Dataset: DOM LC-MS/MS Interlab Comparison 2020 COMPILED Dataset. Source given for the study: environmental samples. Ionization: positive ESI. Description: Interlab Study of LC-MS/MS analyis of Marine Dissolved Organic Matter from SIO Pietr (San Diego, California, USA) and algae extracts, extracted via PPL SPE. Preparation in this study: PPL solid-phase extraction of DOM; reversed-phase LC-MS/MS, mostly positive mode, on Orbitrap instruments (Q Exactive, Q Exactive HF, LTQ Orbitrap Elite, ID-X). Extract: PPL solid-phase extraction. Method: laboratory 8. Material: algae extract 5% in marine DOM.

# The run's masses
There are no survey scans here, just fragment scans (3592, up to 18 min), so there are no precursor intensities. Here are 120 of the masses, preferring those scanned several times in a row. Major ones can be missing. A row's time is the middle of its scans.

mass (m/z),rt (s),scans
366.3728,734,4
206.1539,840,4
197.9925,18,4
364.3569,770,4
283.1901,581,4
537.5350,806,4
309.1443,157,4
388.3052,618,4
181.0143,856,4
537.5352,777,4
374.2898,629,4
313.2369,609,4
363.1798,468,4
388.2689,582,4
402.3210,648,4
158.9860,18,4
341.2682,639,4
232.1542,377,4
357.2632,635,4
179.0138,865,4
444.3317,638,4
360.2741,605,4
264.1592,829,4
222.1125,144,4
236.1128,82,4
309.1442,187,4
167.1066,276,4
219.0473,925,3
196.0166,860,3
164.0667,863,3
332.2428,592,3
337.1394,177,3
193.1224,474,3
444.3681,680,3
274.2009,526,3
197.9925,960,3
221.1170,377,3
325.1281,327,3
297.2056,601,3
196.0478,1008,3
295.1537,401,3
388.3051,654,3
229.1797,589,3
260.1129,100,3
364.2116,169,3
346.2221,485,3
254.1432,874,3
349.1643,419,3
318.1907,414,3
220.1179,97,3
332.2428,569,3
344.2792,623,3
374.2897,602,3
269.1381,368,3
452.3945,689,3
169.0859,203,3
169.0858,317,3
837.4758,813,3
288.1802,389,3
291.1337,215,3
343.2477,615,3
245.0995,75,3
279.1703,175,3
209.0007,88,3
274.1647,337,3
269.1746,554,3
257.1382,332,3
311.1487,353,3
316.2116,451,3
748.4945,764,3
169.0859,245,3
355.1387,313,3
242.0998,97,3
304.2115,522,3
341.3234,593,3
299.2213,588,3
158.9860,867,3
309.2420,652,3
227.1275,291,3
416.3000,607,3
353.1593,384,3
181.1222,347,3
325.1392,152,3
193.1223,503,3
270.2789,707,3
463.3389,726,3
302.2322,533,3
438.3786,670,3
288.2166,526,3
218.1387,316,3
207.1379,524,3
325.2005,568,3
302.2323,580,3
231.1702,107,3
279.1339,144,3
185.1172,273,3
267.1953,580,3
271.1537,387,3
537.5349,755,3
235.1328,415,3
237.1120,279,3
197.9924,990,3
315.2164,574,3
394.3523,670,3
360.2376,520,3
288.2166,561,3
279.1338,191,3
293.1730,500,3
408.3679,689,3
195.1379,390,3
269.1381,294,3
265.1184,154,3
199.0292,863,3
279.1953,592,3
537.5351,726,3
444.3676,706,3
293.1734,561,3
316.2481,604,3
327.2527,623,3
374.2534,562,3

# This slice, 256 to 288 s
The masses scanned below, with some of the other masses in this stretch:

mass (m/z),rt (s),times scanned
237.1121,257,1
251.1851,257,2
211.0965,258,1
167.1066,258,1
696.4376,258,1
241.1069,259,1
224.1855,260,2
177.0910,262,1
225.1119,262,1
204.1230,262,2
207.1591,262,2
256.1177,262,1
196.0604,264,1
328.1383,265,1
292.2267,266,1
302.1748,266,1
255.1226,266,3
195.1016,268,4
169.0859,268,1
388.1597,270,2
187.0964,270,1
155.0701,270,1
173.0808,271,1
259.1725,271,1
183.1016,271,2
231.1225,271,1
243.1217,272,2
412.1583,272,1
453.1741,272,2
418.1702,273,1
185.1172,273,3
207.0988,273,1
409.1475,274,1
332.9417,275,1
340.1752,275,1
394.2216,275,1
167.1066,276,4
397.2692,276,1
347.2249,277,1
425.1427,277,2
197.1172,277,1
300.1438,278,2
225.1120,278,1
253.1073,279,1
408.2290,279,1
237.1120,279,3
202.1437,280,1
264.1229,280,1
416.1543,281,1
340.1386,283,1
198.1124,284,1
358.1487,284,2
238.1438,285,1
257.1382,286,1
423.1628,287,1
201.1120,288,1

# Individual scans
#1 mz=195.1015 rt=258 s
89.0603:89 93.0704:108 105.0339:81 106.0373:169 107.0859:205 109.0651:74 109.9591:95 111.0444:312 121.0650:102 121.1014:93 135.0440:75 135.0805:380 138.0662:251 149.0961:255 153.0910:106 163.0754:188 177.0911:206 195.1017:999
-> Ion formula C11H15O3+; adduct and structure open. (p = 1.00).
Assigned peaks:
  195.1017 = C11H15O3+ (precursor)
  177.0911 = C11H13O2+ (loss of H2O)
  163.0754 = C10H11O2+ (loss of CH4O)
  153.0910 = C9H13O2+ (loss of C2H2O)
  149.0961 = C10H13O+ (loss of CH2O2)
  135.0805 = C9H11O+ (loss of C2H4O2)
  135.0440 = C8H7O2+ (loss of C3H8O)
  121.1014 = C9H13+ (loss of C2H2O3)
  121.0650 = C8H9O+ (loss of C3H6O2)
  111.0444 = C6H7O2+ (loss of C5H8O)
  109.0651 = C7H9O+ (loss of C4H6O2)
  107.0859 = C8H11+ (loss of C3H4O3)
  105.0339 = C7H5O+ (loss of C4H10O2)
  93.0704 = C7H9+

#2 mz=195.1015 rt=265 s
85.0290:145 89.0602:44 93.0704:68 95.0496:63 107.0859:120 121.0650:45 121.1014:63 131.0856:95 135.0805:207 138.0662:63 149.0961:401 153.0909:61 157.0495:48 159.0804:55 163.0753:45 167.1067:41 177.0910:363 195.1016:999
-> Ion formula C11H15O3+; adduct and structure open. (p = 1.00).
Assigned peaks:
  195.1016 = C11H15O3+ (precursor)
  177.0910 = C11H13O2+ (loss of H2O)
  167.1067 = C10H15O2+ (loss of CO)
  163.0753 = C10H11O2+ (loss of CH4O)
  159.0804 = C11H11O+ (loss of 2 H2O)
  153.0909 = C9H13O2+ (loss of C2H2O)
  149.0961 = C10H13O+ (loss of CH2O2)
  135.0805 = C9H11O+ (loss of C2H4O2)
  131.0856 = C10H11+ (loss of CH2O2 + H2O)
  121.1014 = C9H13+ (loss of C2H2O3)
  121.0650 = C8H9O+ (loss of C3H6O2)
  107.0859 = C8H11+ (loss of C3H4O3)
  95.0496 = C6H7O+
  93.0704 = C7H9+
  85.0290 = C4H5O2+

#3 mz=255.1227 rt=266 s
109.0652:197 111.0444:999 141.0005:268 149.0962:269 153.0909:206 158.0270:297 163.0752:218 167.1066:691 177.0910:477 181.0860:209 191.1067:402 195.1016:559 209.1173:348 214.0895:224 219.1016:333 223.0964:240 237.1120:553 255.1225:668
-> Ion C13H19O5+, likely [M+H]+ of C13H18O5; structure open. (p = 0.87).
Ranked candidates for C13H18O5 [M+H]+:
  CC(=O)C(CC(=O)O)C1=C(O)CC(C)(C)CC1=O (12%)
  something else (88%)
Assigned peaks:
  255.1225 = C13H19O5+ (precursor)
  237.1120 = C13H17O4+ (loss of H2O)
  223.0964 = C12H15O4+ (loss of CH4O)
  219.1016 = C13H15O3+ (loss of 2 H2O)
  209.1173 = C12H17O3+ (loss of CH2O2)
  195.1016 = C11H15O3+ (loss of C2H4O2)
  191.1067 = C12H15O2+ (loss of CH2O2 + H2O)
  181.0860 = C10H13O3+ (loss of C3H6O2)
  177.0910 = C11H13O2+ (loss of C2H6O3)
  167.1066 = C10H15O2+ (loss of C3H4O3)
  163.0752 = C10H11O2+ (loss of C3H8O3)
  153.0909 = C9H13O2+
  149.0962 = C10H13O+
  111.0444 = C6H7O2+
  109.0652 = C7H9O+

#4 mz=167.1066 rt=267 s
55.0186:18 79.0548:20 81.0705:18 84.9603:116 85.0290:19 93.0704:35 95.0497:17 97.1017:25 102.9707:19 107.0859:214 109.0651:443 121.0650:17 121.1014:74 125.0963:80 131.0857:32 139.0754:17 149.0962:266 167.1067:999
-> Ion formula C10H15O2+; adduct and structure open. (p = 1.00).
Assigned peaks:
  167.1067 = C10H15O2+ (precursor)
  149.0962 = C10H13O+ (loss of H2O)
  131.0857 = C10H11+ (loss of 2 H2O)
  125.0963 = C8H13O+ (loss of C2H2O)
  121.1014 = C9H13+ (loss of CH2O2)
  109.0651 = C7H9O+ (loss of C3H6O)
  107.0859 = C8H11+ (loss of C2H4O2)
  97.1017 = C7H13+ (loss of C3H2O2)
  93.0704 = C7H9+ (loss of C3H6O2)
  85.0290 = C4H5O2+ (loss of C6H10)
  81.0705 = C6H9+ (loss of C4H6O2)
  79.0548 = C6H7+ (loss of C4H8O2)
  55.0186 = C3H3O+

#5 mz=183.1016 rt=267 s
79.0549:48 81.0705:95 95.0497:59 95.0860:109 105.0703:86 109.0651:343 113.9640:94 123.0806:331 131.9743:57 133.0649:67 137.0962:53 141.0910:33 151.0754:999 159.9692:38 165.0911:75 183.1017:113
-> Ion formula C10H15O3+; adduct and structure open. (p = 0.98).
Assigned peaks:
  183.1017 = C10H15O3+ (precursor)
  165.0911 = C10H13O2+ (loss of H2O)
  151.0754 = C9H11O2+ (loss of CH4O)
  137.0962 = C9H13O+ (loss of CH2O2)
  133.0649 = C9H9O+
  123.0806 = C8H11O+ (loss of C2H4O2)
  109.0651 = C7H9O+ (loss of C3H6O2)
  105.0703 = C8H9+ (loss of C2H6O3)
  95.0860 = C7H11+ (loss of C3H4O3)
  95.0497 = C6H7O+ (loss of C4H8O2)
  81.0705 = C6H9+
  79.0549 = C6H7+

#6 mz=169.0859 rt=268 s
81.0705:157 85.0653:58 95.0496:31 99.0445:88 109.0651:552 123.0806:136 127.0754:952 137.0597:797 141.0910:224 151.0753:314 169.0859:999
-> Level 3: related to the [M+H-H2O]+ ion of Vanylglycol, COc1cc(C(O)CO)ccc1O, with +H2 (+2.0157 Da). That gives C9H13O3+. The formula is firmer than the structure.
Assigned peaks:
  169.0859 = C9H13O3+ (precursor)
  151.0753 = C9H11O2+ (loss of H2O)
  137.0597 = C8H9O2+ (loss of CH4O)
  127.0754 = C7H11O2+ (loss of C2H2O)
  123.0806 = C8H11O+ (loss of CH2O2)
  109.0651 = C7H9O+ (loss of C2H4O2)
  95.0496 = C6H7O+ (loss of C3H6O2)
  81.0705 = C6H9+ (loss of C3H4O3)

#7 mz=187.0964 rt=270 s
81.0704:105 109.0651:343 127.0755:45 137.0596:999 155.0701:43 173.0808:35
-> Ion formula C9H15O4+; adduct and structure open. (p = 1.00).
Assigned peaks:
  155.0701 = C8H11O3+ (loss of CH4O)
  137.0596 = C8H9O2+
  127.0755 = C7H11O2+ (loss of C2H4O2)
  109.0651 = C7H9O+ (loss of C2H6O3)
  81.0704 = C6H9+

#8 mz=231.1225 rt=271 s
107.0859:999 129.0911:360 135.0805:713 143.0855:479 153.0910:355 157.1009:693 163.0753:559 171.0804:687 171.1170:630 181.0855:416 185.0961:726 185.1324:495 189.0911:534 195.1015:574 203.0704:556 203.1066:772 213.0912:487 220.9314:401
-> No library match. No confident formula. Neutral losses: 2 H2O to 195.1015. Low-mass fragments fit 129.0911 C7H13O2+, 107.0859 C8H11+.

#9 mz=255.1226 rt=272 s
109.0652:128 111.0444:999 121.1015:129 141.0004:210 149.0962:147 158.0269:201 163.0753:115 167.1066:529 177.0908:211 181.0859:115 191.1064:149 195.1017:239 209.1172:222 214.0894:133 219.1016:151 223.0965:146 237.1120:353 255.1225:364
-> Ion formula C13H19O5+; adduct and structure open. (p = 0.99).
Assigned peaks:
  255.1225 = C13H19O5+ (precursor)
  237.1120 = C13H17O4+ (loss of H2O)
  223.0965 = C12H15O4+ (loss of CH4O)
  219.1016 = C13H15O3+ (loss of 2 H2O)
  209.1172 = C12H17O3+ (loss of CH2O2)
  195.1017 = C11H15O3+ (loss of C2H4O2)
  191.1064 = C12H15O2+ (loss of CH2O2 + H2O)
  181.0859 = C10H13O3+ (loss of C3H6O2)
  177.0908 = C11H13O2+ (loss of C2H6O3)
  167.1066 = C10H15O2+ (loss of C3H4O3)
  163.0753 = C10H11O2+ (loss of C3H8O3)
  149.0962 = C10H13O+
  121.1015 = C9H13+
  111.0444 = C6H7O2+
  109.0652 = C7H9O+

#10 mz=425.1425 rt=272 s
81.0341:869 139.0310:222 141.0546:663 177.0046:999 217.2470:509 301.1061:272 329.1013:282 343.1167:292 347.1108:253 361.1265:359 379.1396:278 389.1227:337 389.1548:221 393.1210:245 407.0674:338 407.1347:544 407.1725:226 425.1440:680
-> Tentative composition C20H25O10+. A better scan would help confirm this. (p = 0.76).
Assigned peaks:
  425.1440 = C20H25O10+ (precursor)
  407.1347 = C20H23O9+ (loss of H2O)
  389.1227 = C20H21O8+ (loss of 2 H2O)
  379.1396 = C19H23O8+ (loss of CH2O2)
  141.0546 = C7H9O3+
  81.0341 = C5H5O+

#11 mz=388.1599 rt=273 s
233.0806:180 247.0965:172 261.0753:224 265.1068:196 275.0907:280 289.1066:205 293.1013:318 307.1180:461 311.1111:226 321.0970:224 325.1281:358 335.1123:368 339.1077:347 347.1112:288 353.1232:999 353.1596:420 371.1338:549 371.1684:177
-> Ion C17H26NO9+, likely [M+NH4]+ of C17H22O9; structure open. (p = 0.92).
Assigned peaks:
  371.1338 = C17H23O9+ (loss of NH3)
  353.1232 = C17H21O8+ (loss of H2O + NH3)
  339.1077 = C16H19O8+
  335.1123 = C17H19O7+ (loss of 2 H2O + NH3)
  325.1281 = C16H21O7+ (loss of CH5NO2)
  321.0970 = C16H17O7+
  307.1180 = C16H19O6+
  265.1068 = C14H17O5+
  261.0753 = C14H13O5+
  247.0965 = C14H15O4+

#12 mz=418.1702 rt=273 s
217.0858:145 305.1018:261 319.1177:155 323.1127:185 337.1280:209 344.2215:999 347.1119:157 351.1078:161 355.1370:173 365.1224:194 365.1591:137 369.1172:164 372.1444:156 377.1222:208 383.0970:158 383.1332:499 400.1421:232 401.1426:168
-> Tentative composition C18H28NO10+.

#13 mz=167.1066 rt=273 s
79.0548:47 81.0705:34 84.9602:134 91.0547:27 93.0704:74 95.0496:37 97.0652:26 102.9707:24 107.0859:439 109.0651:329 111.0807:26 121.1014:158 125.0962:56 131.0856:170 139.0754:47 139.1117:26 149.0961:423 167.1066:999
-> Ion formula C10H15O2+; adduct and structure open. (p = 0.99).
Assigned peaks:
  167.1066 = C10H15O2+ (precursor)
  149.0961 = C10H13O+ (loss of H2O)
  139.1117 = C9H15O+ (loss of CO)
  139.0754 = C8H11O2+ (loss of C2H4)
  131.0856 = C10H11+ (loss of 2 H2O)
  125.0962 = C8H13O+ (loss of C2H2O)
  121.1014 = C9H13+ (loss of CH2O2)
  111.0807 = C7H11O+ (loss of C3H4O)
  109.0651 = C7H9O+ (loss of C3H6O)
  107.0859 = C8H11+ (loss of C2H4O2)
  97.0652 = C6H9O+ (loss of C4H6O)
  95.0496 = C6H7O+ (loss of C4H8O)
  93.0704 = C7H9+ (loss of C3H6O2)
  91.0547 = C7H7+ (loss of C3H8O2)
  81.0705 = C6H9+ (loss of C4H6O2)
  79.0548 = C6H7+ (loss of C4H8O2)

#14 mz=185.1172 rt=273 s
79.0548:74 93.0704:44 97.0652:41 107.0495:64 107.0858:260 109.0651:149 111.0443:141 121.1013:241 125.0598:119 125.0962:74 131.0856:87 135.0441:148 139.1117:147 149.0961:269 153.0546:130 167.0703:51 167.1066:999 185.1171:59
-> Ion C10H17O3+, likely [M+H]+ of C10H16O3; structure open. (p = 0.92).
Assigned peaks:
  185.1171 = C10H17O3+ (precursor)
  167.1066 = C10H15O2+ (loss of H2O)
  149.0961 = C10H13O+ (loss of 2 H2O)
  139.1117 = C9H15O+ (loss of CH2O2)
  131.0856 = C10H11+ (loss of 3 H2O)
  125.0962 = C8H13O+ (loss of C2H4O2)
  125.0598 = C7H9O2+ (loss of C3H8O)
  121.1013 = C9H13+ (loss of CH2O2 + H2O)
  111.0443 = C6H7O2+ (loss of C4H10O)
  109.0651 = C7H9O+ (loss of C3H8O2)
  107.0858 = C8H11+ (loss of C2H6O3)
  107.0495 = C7H7O+
  97.0652 = C6H9O+ (loss of C4H8O2)
  93.0704 = C7H9+ (loss of C3H8O3)
  79.0548 = C6H7+

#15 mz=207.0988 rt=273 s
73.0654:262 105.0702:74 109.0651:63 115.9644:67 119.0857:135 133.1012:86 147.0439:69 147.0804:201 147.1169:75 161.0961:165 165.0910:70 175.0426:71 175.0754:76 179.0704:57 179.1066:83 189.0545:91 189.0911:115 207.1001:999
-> Comes out with scan 14, and the two masses fit one molecule, C10H16O3, as [M+H]+ there and [M+Na]+ here. So this ion is probably C10H16NaO3+.
Assigned peaks:
  207.1001 = C10H16NaO3+ (precursor)
  165.0910 = C10H13O2+
  147.0804 = C10H11O+
  133.1012 = C10H13+
  119.0857 = C9H11+
  109.0651 = C7H9O+ (loss of C3H7NaO2)
  105.0702 = C8H9+
  73.0654 = C4H9O+

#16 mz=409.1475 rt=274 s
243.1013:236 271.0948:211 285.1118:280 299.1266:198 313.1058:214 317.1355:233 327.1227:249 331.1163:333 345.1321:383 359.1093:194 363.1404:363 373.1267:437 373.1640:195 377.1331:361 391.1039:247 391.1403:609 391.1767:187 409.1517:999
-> Tentative composition C20H25O9+. A better scan would help confirm this.

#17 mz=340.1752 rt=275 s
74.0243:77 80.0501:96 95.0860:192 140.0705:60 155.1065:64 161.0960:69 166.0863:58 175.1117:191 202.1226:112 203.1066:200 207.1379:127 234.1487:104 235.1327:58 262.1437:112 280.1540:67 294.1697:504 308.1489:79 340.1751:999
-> Ion C17H26NO6+, likely [M+H]+ of C17H25NO6; structure open. (p = 0.98).
Assigned peaks:
  340.1751 = C17H26NO6+ (precursor)
  308.1489 = C16H22NO5+ (loss of CH4O)
  294.1697 = C16H24NO4+ (loss of CH2O2)
  280.1540 = C15H22NO4+ (loss of C2H4O2)
  262.1437 = C15H20NO3+ (loss of C2H6O3)
  235.1327 = C14H19O3+
  234.1487 = C14H20NO2+
  207.1379 = C13H19O2+
  203.1066 = C13H15O2+
  202.1226 = C13H16NO+
  175.1117 = C12H15O+
  166.0863 = C9H12NO2+
  161.0960 = C11H13O+
  155.1065 = C9H15O2+
  140.0705 = C7H10NO2+
  95.0860 = C7H11+
  80.0501 = C5H6N+
  74.0243 = C2H4NO2+

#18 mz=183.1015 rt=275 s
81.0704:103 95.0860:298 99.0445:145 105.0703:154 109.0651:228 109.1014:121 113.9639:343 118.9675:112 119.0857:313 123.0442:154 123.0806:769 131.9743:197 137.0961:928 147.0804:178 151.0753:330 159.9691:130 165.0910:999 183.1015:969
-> Ion formula C10H15O3+; adduct and structure open. (p = 1.00).
Assigned peaks:
  183.1015 = C10H15O3+ (precursor)
  165.0910 = C10H13O2+ (loss of H2O)
  151.0753 = C9H11O2+ (loss of CH4O)
  147.0804 = C10H11O+ (loss of 2 H2O)
  137.0961 = C9H13O+ (loss of CH2O2)
  123.0806 = C8H11O+ (loss of C2H4O2)
  123.0442 = C7H7O2+ (loss of C3H8O)
  119.0857 = C9H11+ (loss of CH2O2 + H2O)
  109.1014 = C8H13+ (loss of C2H2O3)
  109.0651 = C7H9O+ (loss of C3H6O2)
  105.0703 = C8H9+ (loss of C2H6O3)
  99.0445 = C5H7O2+ (loss of C5H8O)
  95.0860 = C7H11+ (loss of C3H4O3)
  81.0704 = C6H9+

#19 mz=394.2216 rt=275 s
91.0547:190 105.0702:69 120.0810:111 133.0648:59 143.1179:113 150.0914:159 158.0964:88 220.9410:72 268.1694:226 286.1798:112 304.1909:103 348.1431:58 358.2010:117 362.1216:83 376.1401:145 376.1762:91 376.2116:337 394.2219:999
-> Ion C21H32NO6+, likely [M+H]+ of C21H31NO6; structure open. (p = 0.89).
Assigned peaks:
  394.2219 = C21H32NO6+ (precursor)
  376.2116 = C21H30NO5+ (loss of H2O)
  358.2010 = C21H28NO4+ (loss of 2 H2O)
  304.1909 = C18H26NO3+ (loss of C3H6O3)
  286.1798 = C18H24NO2+
  268.1694 = C18H22NO+
  158.0964 = C11H12N+
  150.0914 = C9H12NO+
  133.0648 = C9H9O+
  120.0810 = C8H10N+
  105.0702 = C8H9+
  91.0547 = C7H7+

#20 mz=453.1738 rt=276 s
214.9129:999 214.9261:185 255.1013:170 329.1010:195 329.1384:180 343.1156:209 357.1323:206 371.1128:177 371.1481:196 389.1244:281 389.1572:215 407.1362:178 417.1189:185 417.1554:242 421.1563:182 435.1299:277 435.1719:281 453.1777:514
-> Tentative composition C22H29O10+. A better scan would help confirm this.

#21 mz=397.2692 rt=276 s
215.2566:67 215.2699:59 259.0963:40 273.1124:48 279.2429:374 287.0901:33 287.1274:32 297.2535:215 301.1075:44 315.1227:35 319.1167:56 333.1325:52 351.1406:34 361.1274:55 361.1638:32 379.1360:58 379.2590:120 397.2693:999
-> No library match. Ranked ion formulas (unconfirmed): C21H37N2O5+, score 0.81. If right, neutral C21H36N2O5, [M+H]+. Under C21H37N2O5+: fragments: 379.2590 C21H35N2O4+, 297.2535 C17H33N2O2+, 279.2429 C17H31N2O+. Neutral losses: H2O to 379.2590.

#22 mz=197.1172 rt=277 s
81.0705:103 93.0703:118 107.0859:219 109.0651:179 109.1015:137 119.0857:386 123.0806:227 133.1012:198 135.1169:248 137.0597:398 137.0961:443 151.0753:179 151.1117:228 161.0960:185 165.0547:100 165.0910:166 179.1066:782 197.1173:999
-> Ion formula C11H17O3+; adduct and structure open. (p = 1.00).
Assigned peaks:
  197.1173 = C11H17O3+ (precursor)
  179.1066 = C11H15O2+ (loss of H2O)
  165.0910 = C10H13O2+ (loss of CH4O)
  161.0960 = C11H13O+ (loss of 2 H2O)
  151.1117 = C10H15O+ (loss of CH2O2)
  151.0753 = C9H11O2+ (loss of C2H6O)
  137.0961 = C9H13O+ (loss of C2H4O2)
  137.0597 = C8H9O2+ (loss of C3H8O)
  135.1169 = C10H15+ (loss of CH2O3)
  133.1012 = C10H13+ (loss of CH2O2 + H2O)
  123.0806 = C8H11O+ (loss of C3H6O2)
  119.0857 = C9H11+ (loss of C2H6O3)
  109.1015 = C8H13+ (loss of C3H4O3)
  109.0651 = C7H9O+ (loss of C4H8O2)
  107.0859 = C8H11+ (loss of C3H6O3)
  93.0703 = C7H9+
  81.0705 = C6H9+

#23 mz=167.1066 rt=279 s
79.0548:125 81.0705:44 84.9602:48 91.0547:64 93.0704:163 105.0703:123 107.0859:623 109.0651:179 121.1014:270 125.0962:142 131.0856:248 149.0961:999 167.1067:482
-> Elutes with scan 14, and together they fit one molecule, C10H16O3, as [M+H]+ there and [M+H-H2O]+ here. That would make the ion C10H15O2+.
Assigned peaks:
  167.1067 = C10H15O2+ (precursor)
  149.0961 = C10H13O+ (loss of H2O)
  131.0856 = C10H11+ (loss of 2 H2O)
  125.0962 = C8H13O+ (loss of C2H2O)
  121.1014 = C9H13+ (loss of CH2O2)
  109.0651 = C7H9O+ (loss of C3H6O)
  107.0859 = C8H11+ (loss of C2H4O2)
  105.0703 = C8H9+ (loss of C2H6O2)
  93.0704 = C7H9+ (loss of C3H6O2)
  91.0547 = C7H7+ (loss of C3H8O2)
  81.0705 = C6H9+ (loss of C4H6O2)
  79.0548 = C6H7+ (loss of C4H8O2)

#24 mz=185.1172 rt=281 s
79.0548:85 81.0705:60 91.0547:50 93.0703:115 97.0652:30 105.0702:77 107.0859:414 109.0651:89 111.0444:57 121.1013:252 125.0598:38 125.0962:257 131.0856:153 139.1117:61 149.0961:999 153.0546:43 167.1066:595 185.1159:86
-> Ion formula C10H17O3+; adduct and structure open. (p = 1.00).
Assigned peaks:
  185.1159 = C10H17O3+ (precursor)
  167.1066 = C10H15O2+ (loss of H2O)
  149.0961 = C10H13O+ (loss of 2 H2O)
  139.1117 = C9H15O+ (loss of CH2O2)
  131.0856 = C10H11+ (loss of 3 H2O)
  125.0962 = C8H13O+ (loss of C2H4O2)
  121.1013 = C9H13+ (loss of CH2O2 + H2O)
  111.0444 = C6H7O2+ (loss of C4H10O)
  109.0651 = C7H9O+ (loss of C3H8O2)
  107.0859 = C8H11+ (loss of C2H6O3)
  105.0702 = C8H9+
  93.0703 = C7H9+ (loss of C3H8O3)
  91.0547 = C7H7+
  81.0705 = C6H9+
  79.0548 = C6H7+

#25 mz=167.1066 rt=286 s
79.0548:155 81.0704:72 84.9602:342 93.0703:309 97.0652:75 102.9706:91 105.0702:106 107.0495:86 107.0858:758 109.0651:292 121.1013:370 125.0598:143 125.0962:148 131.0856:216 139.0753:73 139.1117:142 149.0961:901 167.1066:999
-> This mass peaks at the same time as that of scan 14, and the two masses fit one molecule, C10H16O3, as [M+H]+ there and [M+H-H2O]+ here. That would make the ion C10H15O2+.
Assigned peaks:
  167.1066 = C10H15O2+ (precursor)
  149.0961 = C10H13O+ (loss of H2O)
  139.1117 = C9H15O+ (loss of CO)
  139.0753 = C8H11O2+ (loss of C2H4)
  131.0856 = C10H11+ (loss of 2 H2O)
  125.0962 = C8H13O+ (loss of C2H2O)
  125.0598 = C7H9O2+ (loss of C3H6)
  121.1013 = C9H13+ (loss of CH2O2)
  109.0651 = C7H9O+ (loss of C3H6O)
  107.0858 = C8H11+ (loss of C2H4O2)
  107.0495 = C7H7O+ (loss of C3H8O)
  105.0702 = C8H9+ (loss of C2H6O2)
  97.0652 = C6H9O+ (loss of C4H6O)
  93.0703 = C7H9+ (loss of C3H6O2)
  81.0704 = C6H9+ (loss of C4H6O2)
  79.0548 = C6H7+ (loss of C4H8O2)

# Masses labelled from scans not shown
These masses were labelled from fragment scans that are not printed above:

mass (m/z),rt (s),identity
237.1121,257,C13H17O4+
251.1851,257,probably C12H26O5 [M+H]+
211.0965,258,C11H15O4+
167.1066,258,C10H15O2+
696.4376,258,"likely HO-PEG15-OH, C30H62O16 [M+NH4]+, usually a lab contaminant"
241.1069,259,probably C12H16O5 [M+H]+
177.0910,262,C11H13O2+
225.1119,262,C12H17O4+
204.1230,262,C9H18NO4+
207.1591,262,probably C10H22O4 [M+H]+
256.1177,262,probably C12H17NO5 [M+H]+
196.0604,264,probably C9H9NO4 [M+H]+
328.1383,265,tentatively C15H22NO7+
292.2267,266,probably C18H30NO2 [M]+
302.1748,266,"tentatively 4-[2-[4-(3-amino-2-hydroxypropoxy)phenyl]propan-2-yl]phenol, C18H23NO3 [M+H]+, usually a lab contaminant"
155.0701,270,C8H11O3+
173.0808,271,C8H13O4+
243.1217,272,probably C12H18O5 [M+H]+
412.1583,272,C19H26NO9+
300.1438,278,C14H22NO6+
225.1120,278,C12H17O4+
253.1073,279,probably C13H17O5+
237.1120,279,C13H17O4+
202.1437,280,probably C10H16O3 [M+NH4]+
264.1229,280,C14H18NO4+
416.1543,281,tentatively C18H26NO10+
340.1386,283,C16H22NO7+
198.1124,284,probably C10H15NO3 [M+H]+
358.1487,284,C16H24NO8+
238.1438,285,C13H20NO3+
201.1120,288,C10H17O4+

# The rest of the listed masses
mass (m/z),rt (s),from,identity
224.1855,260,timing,probably [M+NH4]+ of the molecule that gives 207.1591 (C10H22O4)
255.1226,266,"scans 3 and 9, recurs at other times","probably C13H18O5 [M+H]+ (perhaps background, or a peak's tail)"
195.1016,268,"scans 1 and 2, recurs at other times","C11H15O3+ (perhaps background, or a peak's tail)"
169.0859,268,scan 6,C9H13O3+
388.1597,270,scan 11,probably C17H22O9 [M+NH4]+
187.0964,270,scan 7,C9H15O4+
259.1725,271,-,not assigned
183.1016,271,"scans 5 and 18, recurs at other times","C10H15O3+ (perhaps background, or a peak's tail)"
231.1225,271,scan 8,not assigned
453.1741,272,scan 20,tentatively C22H29O10+
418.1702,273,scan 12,tentatively C18H28NO10+
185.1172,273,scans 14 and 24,probably C10H16O3 [M+H]+
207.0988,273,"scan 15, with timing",probably [M+Na]+ of the molecule that gives 185.1172 (C10H16O3)
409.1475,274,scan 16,tentatively C20H25O9+
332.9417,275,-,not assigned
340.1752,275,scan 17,probably C17H25NO6 [M+H]+
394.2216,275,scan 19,probably C21H31NO6 [M+H]+
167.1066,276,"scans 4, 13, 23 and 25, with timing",probably [M+H-H2O]+ of the molecule that gives 185.1172 (C10H16O3)
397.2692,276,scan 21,not assigned
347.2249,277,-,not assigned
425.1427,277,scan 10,tentatively C20H25O10+
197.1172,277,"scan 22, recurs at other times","C11H17O3+ (perhaps background, or a peak's tail)"
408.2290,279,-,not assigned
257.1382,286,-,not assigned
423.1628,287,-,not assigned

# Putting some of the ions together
- At 262 s, 2 masses probably come from one molecule, C10H22O4: 207.1591 [M+H]+ and 224.1855 [M+NH4]+.
- At 273 s, 3 masses probably come from one molecule, C10H16O3: 185.1172 [M+H]+, 207.0988 [M+Na]+ and 167.1066 [M+H-H2O]+.